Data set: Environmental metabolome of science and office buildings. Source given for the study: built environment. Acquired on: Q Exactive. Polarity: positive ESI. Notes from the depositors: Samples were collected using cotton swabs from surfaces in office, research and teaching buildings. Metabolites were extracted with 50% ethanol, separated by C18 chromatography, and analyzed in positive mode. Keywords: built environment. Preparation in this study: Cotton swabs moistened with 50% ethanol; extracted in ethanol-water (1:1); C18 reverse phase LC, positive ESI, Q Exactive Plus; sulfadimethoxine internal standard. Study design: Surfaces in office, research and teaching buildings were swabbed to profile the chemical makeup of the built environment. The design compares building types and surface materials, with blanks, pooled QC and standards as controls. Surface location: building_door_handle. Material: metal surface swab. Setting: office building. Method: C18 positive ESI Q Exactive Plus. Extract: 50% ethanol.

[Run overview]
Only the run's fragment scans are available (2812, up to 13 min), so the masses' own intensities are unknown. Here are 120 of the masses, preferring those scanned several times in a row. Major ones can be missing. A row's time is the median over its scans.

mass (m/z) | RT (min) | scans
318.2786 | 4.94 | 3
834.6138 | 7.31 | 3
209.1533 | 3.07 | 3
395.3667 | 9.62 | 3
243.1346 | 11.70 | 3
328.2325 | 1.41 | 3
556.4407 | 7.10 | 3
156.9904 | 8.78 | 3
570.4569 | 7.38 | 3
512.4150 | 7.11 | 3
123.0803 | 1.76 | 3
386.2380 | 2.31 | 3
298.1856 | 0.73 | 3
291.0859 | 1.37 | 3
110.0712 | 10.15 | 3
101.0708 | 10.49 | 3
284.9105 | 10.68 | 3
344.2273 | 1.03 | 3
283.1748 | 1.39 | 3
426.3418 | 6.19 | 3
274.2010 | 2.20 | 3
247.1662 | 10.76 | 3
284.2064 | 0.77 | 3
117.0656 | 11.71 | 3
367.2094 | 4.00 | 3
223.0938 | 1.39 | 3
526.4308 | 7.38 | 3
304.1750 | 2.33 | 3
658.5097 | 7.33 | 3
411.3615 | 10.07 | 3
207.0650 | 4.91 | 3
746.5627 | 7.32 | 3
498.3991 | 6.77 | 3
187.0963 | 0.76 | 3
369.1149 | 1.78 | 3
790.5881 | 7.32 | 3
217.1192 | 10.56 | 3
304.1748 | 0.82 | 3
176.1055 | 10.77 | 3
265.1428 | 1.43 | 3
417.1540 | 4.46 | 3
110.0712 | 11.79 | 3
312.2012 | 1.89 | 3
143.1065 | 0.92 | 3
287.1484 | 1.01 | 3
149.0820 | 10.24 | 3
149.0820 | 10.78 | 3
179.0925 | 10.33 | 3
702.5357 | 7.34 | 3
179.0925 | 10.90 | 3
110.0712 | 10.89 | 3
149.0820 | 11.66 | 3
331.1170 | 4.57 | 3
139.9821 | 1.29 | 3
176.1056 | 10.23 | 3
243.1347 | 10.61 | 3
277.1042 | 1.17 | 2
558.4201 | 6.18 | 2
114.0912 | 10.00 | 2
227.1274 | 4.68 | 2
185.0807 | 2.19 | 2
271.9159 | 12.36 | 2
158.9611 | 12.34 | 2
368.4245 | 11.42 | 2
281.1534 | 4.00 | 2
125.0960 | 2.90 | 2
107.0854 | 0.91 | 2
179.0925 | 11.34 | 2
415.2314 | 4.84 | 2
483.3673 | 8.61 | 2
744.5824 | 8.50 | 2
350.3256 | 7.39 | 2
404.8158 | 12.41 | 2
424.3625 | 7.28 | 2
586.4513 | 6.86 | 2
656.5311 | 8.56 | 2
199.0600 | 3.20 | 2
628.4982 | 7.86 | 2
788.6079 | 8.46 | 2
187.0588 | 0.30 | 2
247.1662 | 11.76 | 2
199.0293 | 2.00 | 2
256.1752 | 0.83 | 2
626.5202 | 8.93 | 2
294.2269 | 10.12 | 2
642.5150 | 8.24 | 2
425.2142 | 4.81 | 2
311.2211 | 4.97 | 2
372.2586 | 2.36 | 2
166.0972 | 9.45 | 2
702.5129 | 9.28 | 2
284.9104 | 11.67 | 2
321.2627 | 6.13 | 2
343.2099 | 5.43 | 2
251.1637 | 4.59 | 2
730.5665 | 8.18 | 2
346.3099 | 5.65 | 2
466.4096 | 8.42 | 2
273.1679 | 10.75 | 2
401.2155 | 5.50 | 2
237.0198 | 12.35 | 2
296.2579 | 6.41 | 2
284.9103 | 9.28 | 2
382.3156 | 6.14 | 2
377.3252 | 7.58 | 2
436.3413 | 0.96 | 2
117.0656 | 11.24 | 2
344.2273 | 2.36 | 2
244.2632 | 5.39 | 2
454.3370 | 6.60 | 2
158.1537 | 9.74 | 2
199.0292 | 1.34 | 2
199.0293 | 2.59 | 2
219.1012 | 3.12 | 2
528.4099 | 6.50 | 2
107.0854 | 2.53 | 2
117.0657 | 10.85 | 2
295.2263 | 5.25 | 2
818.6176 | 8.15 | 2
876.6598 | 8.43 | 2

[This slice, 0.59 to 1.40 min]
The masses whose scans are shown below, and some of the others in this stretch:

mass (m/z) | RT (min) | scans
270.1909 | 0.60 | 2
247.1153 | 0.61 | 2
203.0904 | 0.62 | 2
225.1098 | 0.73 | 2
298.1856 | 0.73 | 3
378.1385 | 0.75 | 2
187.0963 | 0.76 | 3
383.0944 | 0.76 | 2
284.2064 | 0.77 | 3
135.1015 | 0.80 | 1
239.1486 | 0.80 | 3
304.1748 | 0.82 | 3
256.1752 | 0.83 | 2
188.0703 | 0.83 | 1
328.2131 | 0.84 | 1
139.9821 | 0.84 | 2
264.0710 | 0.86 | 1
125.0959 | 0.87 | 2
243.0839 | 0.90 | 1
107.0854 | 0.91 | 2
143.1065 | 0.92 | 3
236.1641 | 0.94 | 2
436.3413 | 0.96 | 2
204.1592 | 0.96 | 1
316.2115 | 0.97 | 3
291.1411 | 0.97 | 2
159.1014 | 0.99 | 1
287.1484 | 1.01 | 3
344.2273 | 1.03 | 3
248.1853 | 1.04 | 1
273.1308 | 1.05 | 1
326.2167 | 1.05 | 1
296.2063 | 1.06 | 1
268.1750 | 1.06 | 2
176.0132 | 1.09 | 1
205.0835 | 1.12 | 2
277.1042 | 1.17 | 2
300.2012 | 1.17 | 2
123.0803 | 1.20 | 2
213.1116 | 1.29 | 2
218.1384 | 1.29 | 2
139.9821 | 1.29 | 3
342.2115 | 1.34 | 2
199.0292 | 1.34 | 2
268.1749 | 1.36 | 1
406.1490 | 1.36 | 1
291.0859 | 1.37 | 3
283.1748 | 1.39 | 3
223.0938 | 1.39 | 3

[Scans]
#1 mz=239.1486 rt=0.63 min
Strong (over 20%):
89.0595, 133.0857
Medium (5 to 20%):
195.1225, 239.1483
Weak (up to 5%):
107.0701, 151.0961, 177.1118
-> The ion is C10H23O6+. Likely class: Organooxygen compounds. May be an in-source fragment.
Peak assignments: 239.1483 C10H23O6+ precursor; 195.1225 C8H19O5+; 177.1118 C8H17O4+; 133.0857 C6H13O3+; 89.0595 C4H9O2+

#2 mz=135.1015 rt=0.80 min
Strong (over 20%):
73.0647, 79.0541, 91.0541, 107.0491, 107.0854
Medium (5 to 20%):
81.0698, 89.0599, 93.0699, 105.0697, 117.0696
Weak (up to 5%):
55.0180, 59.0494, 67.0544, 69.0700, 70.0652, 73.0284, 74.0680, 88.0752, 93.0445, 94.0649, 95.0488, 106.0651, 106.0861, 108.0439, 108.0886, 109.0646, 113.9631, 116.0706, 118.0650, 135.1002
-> C6H15O3+; most likely C6H14O3 as [M+H]+. No structure assigned.

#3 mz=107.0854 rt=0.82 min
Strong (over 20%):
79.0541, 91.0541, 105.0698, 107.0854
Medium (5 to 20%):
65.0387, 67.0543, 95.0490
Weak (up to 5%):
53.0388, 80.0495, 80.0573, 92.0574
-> The ion is C8H11+.
Peak assignments: 107.0854 C8H11+ precursor; 91.0541 C7H7+; 79.0541 C6H7+; 67.0543 C5H7+; 65.0387 C5H5+

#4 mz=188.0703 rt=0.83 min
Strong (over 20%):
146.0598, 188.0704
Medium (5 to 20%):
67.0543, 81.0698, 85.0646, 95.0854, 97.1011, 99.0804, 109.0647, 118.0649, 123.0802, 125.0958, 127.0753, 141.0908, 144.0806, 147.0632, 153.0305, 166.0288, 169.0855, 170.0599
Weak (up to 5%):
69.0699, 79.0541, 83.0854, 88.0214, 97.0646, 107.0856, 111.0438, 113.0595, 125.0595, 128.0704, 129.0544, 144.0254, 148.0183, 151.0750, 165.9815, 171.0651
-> The ion is C11H10NO2+.
Peak assignments: 188.0704 C11H10NO2+ precursor; 170.0599 C11H8NO+; 146.0598 C9H8NO+; 144.0806 C10H10N+; 118.0649 C8H8N+; 67.0543 C5H7+

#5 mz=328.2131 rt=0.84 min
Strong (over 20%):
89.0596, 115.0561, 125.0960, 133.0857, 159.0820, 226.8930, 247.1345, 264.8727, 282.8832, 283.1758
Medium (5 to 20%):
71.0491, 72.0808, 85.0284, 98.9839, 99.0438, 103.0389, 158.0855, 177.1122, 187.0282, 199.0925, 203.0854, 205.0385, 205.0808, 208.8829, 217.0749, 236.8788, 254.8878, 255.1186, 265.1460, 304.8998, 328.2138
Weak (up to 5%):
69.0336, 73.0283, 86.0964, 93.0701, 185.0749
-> By mass alone: 133.0857 C6H13O3+, 125.0960 C8H13O+, 103.0389 C4H7O3+, 99.0438 C5H7O2+, 89.0596 C4H9O2+, 85.0284 C4H5O2+, 72.0808 C4H10N+, 71.0491 C4H7O+. Often a marker: 133.0857 (polyethylene glycol unit), 89.0596 (polyethylene glycol unit); isomers are possible.

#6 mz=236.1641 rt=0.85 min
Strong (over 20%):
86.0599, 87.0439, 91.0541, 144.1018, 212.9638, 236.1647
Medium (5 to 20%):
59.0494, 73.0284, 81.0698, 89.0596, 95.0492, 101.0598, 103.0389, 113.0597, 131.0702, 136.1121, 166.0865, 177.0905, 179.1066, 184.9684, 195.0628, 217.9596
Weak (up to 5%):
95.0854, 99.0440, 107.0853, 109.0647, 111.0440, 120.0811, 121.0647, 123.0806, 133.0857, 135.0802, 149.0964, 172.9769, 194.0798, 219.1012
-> The ion is C14H22NO2+.
Peak assignments: 236.1647 C14H22NO2+ precursor; 179.1066 C11H15O2+; 177.0905 C11H13O2+; 166.0865 C9H12NO2+; 144.1018 C7H14NO2+; 136.1121 C9H14N+; 121.0647 C8H9O+; 120.0811 C8H10N+; 113.0597 C6H9O2+; 111.0440 C6H7O2+; 107.0853 C8H11+; 101.0598 C5H9O2+; 99.0440 C5H7O2+; 95.0854 C7H11+; 95.0492 C6H7O+; 91.0541 C7H7+; 87.0439 C4H7O2+; 86.0599 C4H8NO+; 81.0698 C6H9+; 73.0284 C3H5O2+; 59.0494 C3H7O+

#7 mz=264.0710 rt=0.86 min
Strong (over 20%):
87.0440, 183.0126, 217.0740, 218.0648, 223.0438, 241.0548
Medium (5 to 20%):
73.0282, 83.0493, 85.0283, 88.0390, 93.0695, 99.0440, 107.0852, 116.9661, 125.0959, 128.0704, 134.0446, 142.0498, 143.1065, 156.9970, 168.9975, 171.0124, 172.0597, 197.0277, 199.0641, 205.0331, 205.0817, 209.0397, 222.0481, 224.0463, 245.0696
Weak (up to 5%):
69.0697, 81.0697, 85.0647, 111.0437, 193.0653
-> The ion is C9H14NO8+.
Peak assignments: 223.0438 C7H11O8+; 218.0648 C8H12NO6+; 205.0331 C7H9O7+; 183.0126 C4H7O8+; 172.0597 C7H10NO4+; 142.0498 C6H8NO3+; 134.0446 C4H8NO4+; 128.0704 C6H10NO2+; 99.0440 C5H7O2+; 93.0695 C7H9+; 88.0390 C3H6NO2+; 87.0440 C4H7O2+; 85.0283 C4H5O2+; 83.0493 C5H7O+; 73.0282 C3H5O2+

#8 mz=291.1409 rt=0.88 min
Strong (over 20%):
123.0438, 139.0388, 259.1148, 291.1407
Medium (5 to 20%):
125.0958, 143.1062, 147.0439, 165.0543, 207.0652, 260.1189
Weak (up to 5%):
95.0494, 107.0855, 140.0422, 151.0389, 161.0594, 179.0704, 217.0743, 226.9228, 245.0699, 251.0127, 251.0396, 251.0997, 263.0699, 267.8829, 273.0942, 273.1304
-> Neutral losses: CH4O to 259.1148. By mass alone: 125.0958 C8H13O+, 123.0438 C7H7O2+. Tentative formulas, best first: C11H24NaO7+, score 0.26.

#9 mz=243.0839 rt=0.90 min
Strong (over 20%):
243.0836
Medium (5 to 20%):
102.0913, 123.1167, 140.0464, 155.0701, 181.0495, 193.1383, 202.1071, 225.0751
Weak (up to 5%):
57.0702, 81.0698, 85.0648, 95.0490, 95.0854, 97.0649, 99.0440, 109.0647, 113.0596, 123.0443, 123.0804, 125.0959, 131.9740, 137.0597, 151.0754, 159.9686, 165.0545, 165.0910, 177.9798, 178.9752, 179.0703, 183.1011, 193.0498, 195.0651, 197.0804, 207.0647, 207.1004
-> By mass alone: 113.0596 C6H9O2+, 99.0440 C5H7O2+, 97.0649 C6H9O+, 85.0648 C5H9O+, 81.0698 C6H9+, 57.0702 C4H9+.

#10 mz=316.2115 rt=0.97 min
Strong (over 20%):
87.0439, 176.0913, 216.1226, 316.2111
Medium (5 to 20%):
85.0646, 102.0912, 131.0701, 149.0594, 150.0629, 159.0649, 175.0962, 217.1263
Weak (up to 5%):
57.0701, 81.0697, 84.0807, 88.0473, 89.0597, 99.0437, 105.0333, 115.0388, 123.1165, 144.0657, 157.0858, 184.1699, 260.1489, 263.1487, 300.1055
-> C16H30NO5+; most likely C16H29NO5 as [M+H]+. No structure assigned.
Possible structures for C16H29NO5 [M+H]+ (probability): COC(=O)CCC(=O)OCCN1C(C)(C)CC(O)CC1(C)C: 49%; C=C(CC(=O)OC)OOCCN1C(C)(C)CC(O)CC1(C)C: 6%; COC(=O)CCC(=O)OCCN1C(C)(C)CCC(O)C1(C)C: 3%; none of these: 42%
Peak assignments: 316.2111 C16H30NO5+ precursor; 216.1226 C10H18NO4+; 176.0913 C7H14NO4+; 175.0962 C8H15O4+; 159.0649 C7H11O4+; 149.0594 C9H9O2+; 131.0701 C6H11O3+; 123.1165 C9H15+; 115.0388 C5H7O3+; 102.0912 C5H12NO+; 87.0439 C4H7O2+; 85.0646 C5H9O+; 84.0807 C5H10N+

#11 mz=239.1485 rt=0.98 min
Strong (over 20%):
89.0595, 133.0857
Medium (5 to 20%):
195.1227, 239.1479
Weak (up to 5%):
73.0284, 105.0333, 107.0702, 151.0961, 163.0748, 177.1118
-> The ion is C10H23O6+. Likely class: Organooxygen compounds. May be an in-source fragment.
Peak assignments: 239.1479 C10H23O6+ precursor; 195.1227 C8H19O5+; 177.1118 C8H17O4+; 133.0857 C6H13O3+; 89.0595 C4H9O2+

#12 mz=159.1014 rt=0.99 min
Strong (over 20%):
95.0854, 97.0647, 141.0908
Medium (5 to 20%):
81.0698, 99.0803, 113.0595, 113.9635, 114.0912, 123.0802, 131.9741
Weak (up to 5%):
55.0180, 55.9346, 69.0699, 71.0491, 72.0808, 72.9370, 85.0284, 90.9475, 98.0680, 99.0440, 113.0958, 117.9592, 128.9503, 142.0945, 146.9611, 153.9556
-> C8H15O3+; most likely C8H14O3 as [M+H]+. No structure assigned.
Peak assignments: 141.0908 C8H13O2+; 123.0802 C8H11O+; 113.0958 C7H13O+; 113.0595 C6H9O2+; 99.0803 C6H11O+; 99.0440 C5H7O2+; 97.0647 C6H9O+; 95.0854 C7H11+; 81.0698 C6H9+; 71.0491 C4H7O+

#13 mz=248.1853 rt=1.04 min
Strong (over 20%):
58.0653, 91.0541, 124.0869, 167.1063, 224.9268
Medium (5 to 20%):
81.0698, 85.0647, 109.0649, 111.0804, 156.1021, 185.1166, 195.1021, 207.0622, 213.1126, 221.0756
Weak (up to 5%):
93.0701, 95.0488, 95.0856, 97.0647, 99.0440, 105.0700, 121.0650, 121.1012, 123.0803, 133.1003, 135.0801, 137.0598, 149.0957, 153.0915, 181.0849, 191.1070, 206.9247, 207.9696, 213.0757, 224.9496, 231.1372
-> Tentative composition C12H26NO4+.

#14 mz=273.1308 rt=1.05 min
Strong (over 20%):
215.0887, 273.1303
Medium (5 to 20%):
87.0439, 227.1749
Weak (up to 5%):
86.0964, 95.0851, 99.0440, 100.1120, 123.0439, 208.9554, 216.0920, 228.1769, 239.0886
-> Tentative composition C11H22NaO6+. Another ion of the same compound would help confirm this.
Peak assignments: 273.1303 C11H22NaO6+ precursor; 215.0887 C8H16NaO5+; 87.0439 C4H7O2+

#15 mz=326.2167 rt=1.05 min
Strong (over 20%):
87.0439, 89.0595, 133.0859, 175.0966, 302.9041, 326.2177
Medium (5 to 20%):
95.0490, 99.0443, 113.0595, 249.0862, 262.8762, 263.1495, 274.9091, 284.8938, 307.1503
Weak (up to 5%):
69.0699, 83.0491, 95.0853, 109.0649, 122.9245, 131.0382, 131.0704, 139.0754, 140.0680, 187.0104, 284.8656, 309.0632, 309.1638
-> C14H32NO7+; most likely C14H28O7 as [M+NH4]+. No structure assigned.
Possible structures for C14H28O7 [M+NH4]+ (probability): CCOCCOCCOCCOCCOCCOC(C)=O: 13%; CCOC(COCCOCCOCCOC(C)=O)OCC (in silico): 4%; 21-Crown-7, C1COCCOCCOCCOCCOCCOCCO1: 3%; none of these: 80%
Peak assignments: 326.2177 C14H32NO7+ precursor; 263.1495 C12H23O6+; 175.0966 C8H15O4+; 133.0859 C6H13O3+; 113.0595 C6H9O2+; 109.0649 C7H9O+; 99.0443 C5H7O2+; 95.0853 C7H11+; 95.0490 C6H7O+; 89.0595 C4H9O2+; 87.0439 C4H7O2+; 69.0699 C5H9+

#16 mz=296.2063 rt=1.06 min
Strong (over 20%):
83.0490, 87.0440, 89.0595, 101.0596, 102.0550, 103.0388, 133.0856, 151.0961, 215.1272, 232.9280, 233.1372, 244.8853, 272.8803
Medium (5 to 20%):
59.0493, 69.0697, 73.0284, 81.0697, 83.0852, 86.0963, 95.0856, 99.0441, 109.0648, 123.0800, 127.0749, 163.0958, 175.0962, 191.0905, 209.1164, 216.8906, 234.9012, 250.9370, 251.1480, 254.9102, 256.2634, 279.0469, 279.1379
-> Tentative composition C13H30NO6+.
Peak assignments: 251.1480 C11H23O6+; 233.1372 C11H21O5+; 215.1272 C11H19O4+; 163.0958 C7H15O4+; 151.0961 C6H15O4+; 133.0856 C6H13O3+; 127.0749 C7H11O2+; 123.0800 C8H11O+; 109.0648 C7H9O+; 103.0388 C4H7O3+; 101.0596 C5H9O2+; 99.0441 C5H7O2+; 95.0856 C7H11+; 89.0595 C4H9O2+; 87.0440 C4H7O2+; 83.0852 C6H11+; 83.0490 C5H7O+; 81.0697 C6H9+; 73.0284 C3H5O2+; 69.0697 C5H9+; 59.0493 C3H7O+

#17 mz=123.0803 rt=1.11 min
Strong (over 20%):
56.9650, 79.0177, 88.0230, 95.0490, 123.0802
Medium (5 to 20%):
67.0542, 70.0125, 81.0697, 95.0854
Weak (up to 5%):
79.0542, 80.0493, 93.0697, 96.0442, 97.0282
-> C8H11O+; most likely C8H10O as [M+H]+. No structure assigned.
Peak assignments: 123.0802 C8H11O+ precursor; 95.0854 C7H11+; 95.0490 C6H7O+; 81.0697 C6H9+; 79.0177 C5H3O+; 67.0542 C5H7+

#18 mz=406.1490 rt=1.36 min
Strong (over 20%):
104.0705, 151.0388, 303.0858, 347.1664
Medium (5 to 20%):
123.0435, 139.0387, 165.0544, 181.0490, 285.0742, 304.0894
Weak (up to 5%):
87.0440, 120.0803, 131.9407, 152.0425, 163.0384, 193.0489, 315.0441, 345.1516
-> C20H24NO8+; most likely C20H23NO8 as [M+H]+. No structure assigned.
Possible structures for C20H23NO8 [M+H]+ (probability): O=C(O)CCCNCc1c(O)cc(O)c2c1OC(c1ccc(O)c(O)c1)C(O)C2 (in silico): 14%; none of these: 86%
Peak assignments: 303.0858 C16H15O6+; 193.0489 C10H9O4+; 181.0490 C9H9O4+; 165.0544 C9H9O3+; 151.0388 C8H7O3+; 139.0387 C7H7O3+; 123.0435 C7H7O2+; 104.0705 C4H10NO2+

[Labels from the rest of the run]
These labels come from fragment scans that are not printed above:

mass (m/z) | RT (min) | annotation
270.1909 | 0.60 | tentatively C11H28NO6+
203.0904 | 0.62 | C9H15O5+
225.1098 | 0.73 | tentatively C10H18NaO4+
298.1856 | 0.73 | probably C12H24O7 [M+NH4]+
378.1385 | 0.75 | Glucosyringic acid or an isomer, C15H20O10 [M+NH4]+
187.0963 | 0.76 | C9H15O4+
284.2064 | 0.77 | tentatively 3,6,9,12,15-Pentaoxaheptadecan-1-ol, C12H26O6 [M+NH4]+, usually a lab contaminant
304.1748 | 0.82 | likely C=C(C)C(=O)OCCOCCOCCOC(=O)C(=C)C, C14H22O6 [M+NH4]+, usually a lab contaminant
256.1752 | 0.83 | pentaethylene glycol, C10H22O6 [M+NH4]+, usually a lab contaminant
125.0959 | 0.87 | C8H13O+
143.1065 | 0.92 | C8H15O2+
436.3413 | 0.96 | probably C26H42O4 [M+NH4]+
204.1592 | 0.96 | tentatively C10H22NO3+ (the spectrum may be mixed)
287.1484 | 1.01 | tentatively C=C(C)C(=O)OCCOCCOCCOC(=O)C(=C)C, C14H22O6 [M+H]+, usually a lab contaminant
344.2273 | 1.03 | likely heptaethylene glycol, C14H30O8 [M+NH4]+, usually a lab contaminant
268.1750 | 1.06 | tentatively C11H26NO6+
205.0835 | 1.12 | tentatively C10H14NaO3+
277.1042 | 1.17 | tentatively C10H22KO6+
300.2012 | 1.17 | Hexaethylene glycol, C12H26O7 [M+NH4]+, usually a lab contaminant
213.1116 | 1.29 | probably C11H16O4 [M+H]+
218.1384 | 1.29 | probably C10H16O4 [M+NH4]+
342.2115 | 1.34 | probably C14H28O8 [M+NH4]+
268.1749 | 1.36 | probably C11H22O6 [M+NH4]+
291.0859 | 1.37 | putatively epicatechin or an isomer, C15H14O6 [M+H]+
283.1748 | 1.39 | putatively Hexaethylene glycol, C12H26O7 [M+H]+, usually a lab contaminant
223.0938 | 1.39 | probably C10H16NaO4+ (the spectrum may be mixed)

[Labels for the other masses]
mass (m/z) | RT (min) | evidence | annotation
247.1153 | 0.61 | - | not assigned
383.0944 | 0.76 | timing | probably [M+Na]+ of the molecule that gives 378.1385 (Glucosyringic acid or an isomer)
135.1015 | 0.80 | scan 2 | probably C6H14O3 [M+H]+
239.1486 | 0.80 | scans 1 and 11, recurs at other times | C10H23O6+ (perhaps background, or a peak's tail)
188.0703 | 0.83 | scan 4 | C11H10NO2+
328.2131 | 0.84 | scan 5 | not assigned
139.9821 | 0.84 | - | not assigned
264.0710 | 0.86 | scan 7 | C9H14NO8+
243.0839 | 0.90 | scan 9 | not assigned
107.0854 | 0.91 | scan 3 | C8H11+
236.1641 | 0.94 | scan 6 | C14H22NO2+
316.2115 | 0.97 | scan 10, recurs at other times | probably C16H29NO5 [M+H]+ (perhaps background, or a peak's tail)
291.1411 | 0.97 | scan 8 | not assigned
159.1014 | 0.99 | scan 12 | probably C8H14O3 [M+H]+
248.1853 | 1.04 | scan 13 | tentatively C12H26NO4+
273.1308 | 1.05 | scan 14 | tentatively C11H22NaO6+
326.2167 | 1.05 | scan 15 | probably C14H28O7 [M+NH4]+
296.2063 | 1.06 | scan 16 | tentatively C13H30NO6+
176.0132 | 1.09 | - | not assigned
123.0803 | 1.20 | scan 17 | probably C8H10O [M+H]+
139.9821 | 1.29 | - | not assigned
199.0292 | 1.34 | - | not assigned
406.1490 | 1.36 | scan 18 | probably C20H23NO8 [M+H]+

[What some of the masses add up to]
- At 0.75 min, 2 masses probably come from one molecule, Glucosyringic acid or an isomer (C15H20O10): 378.1385 [M+NH4]+ and 383.0944 [M+Na]+.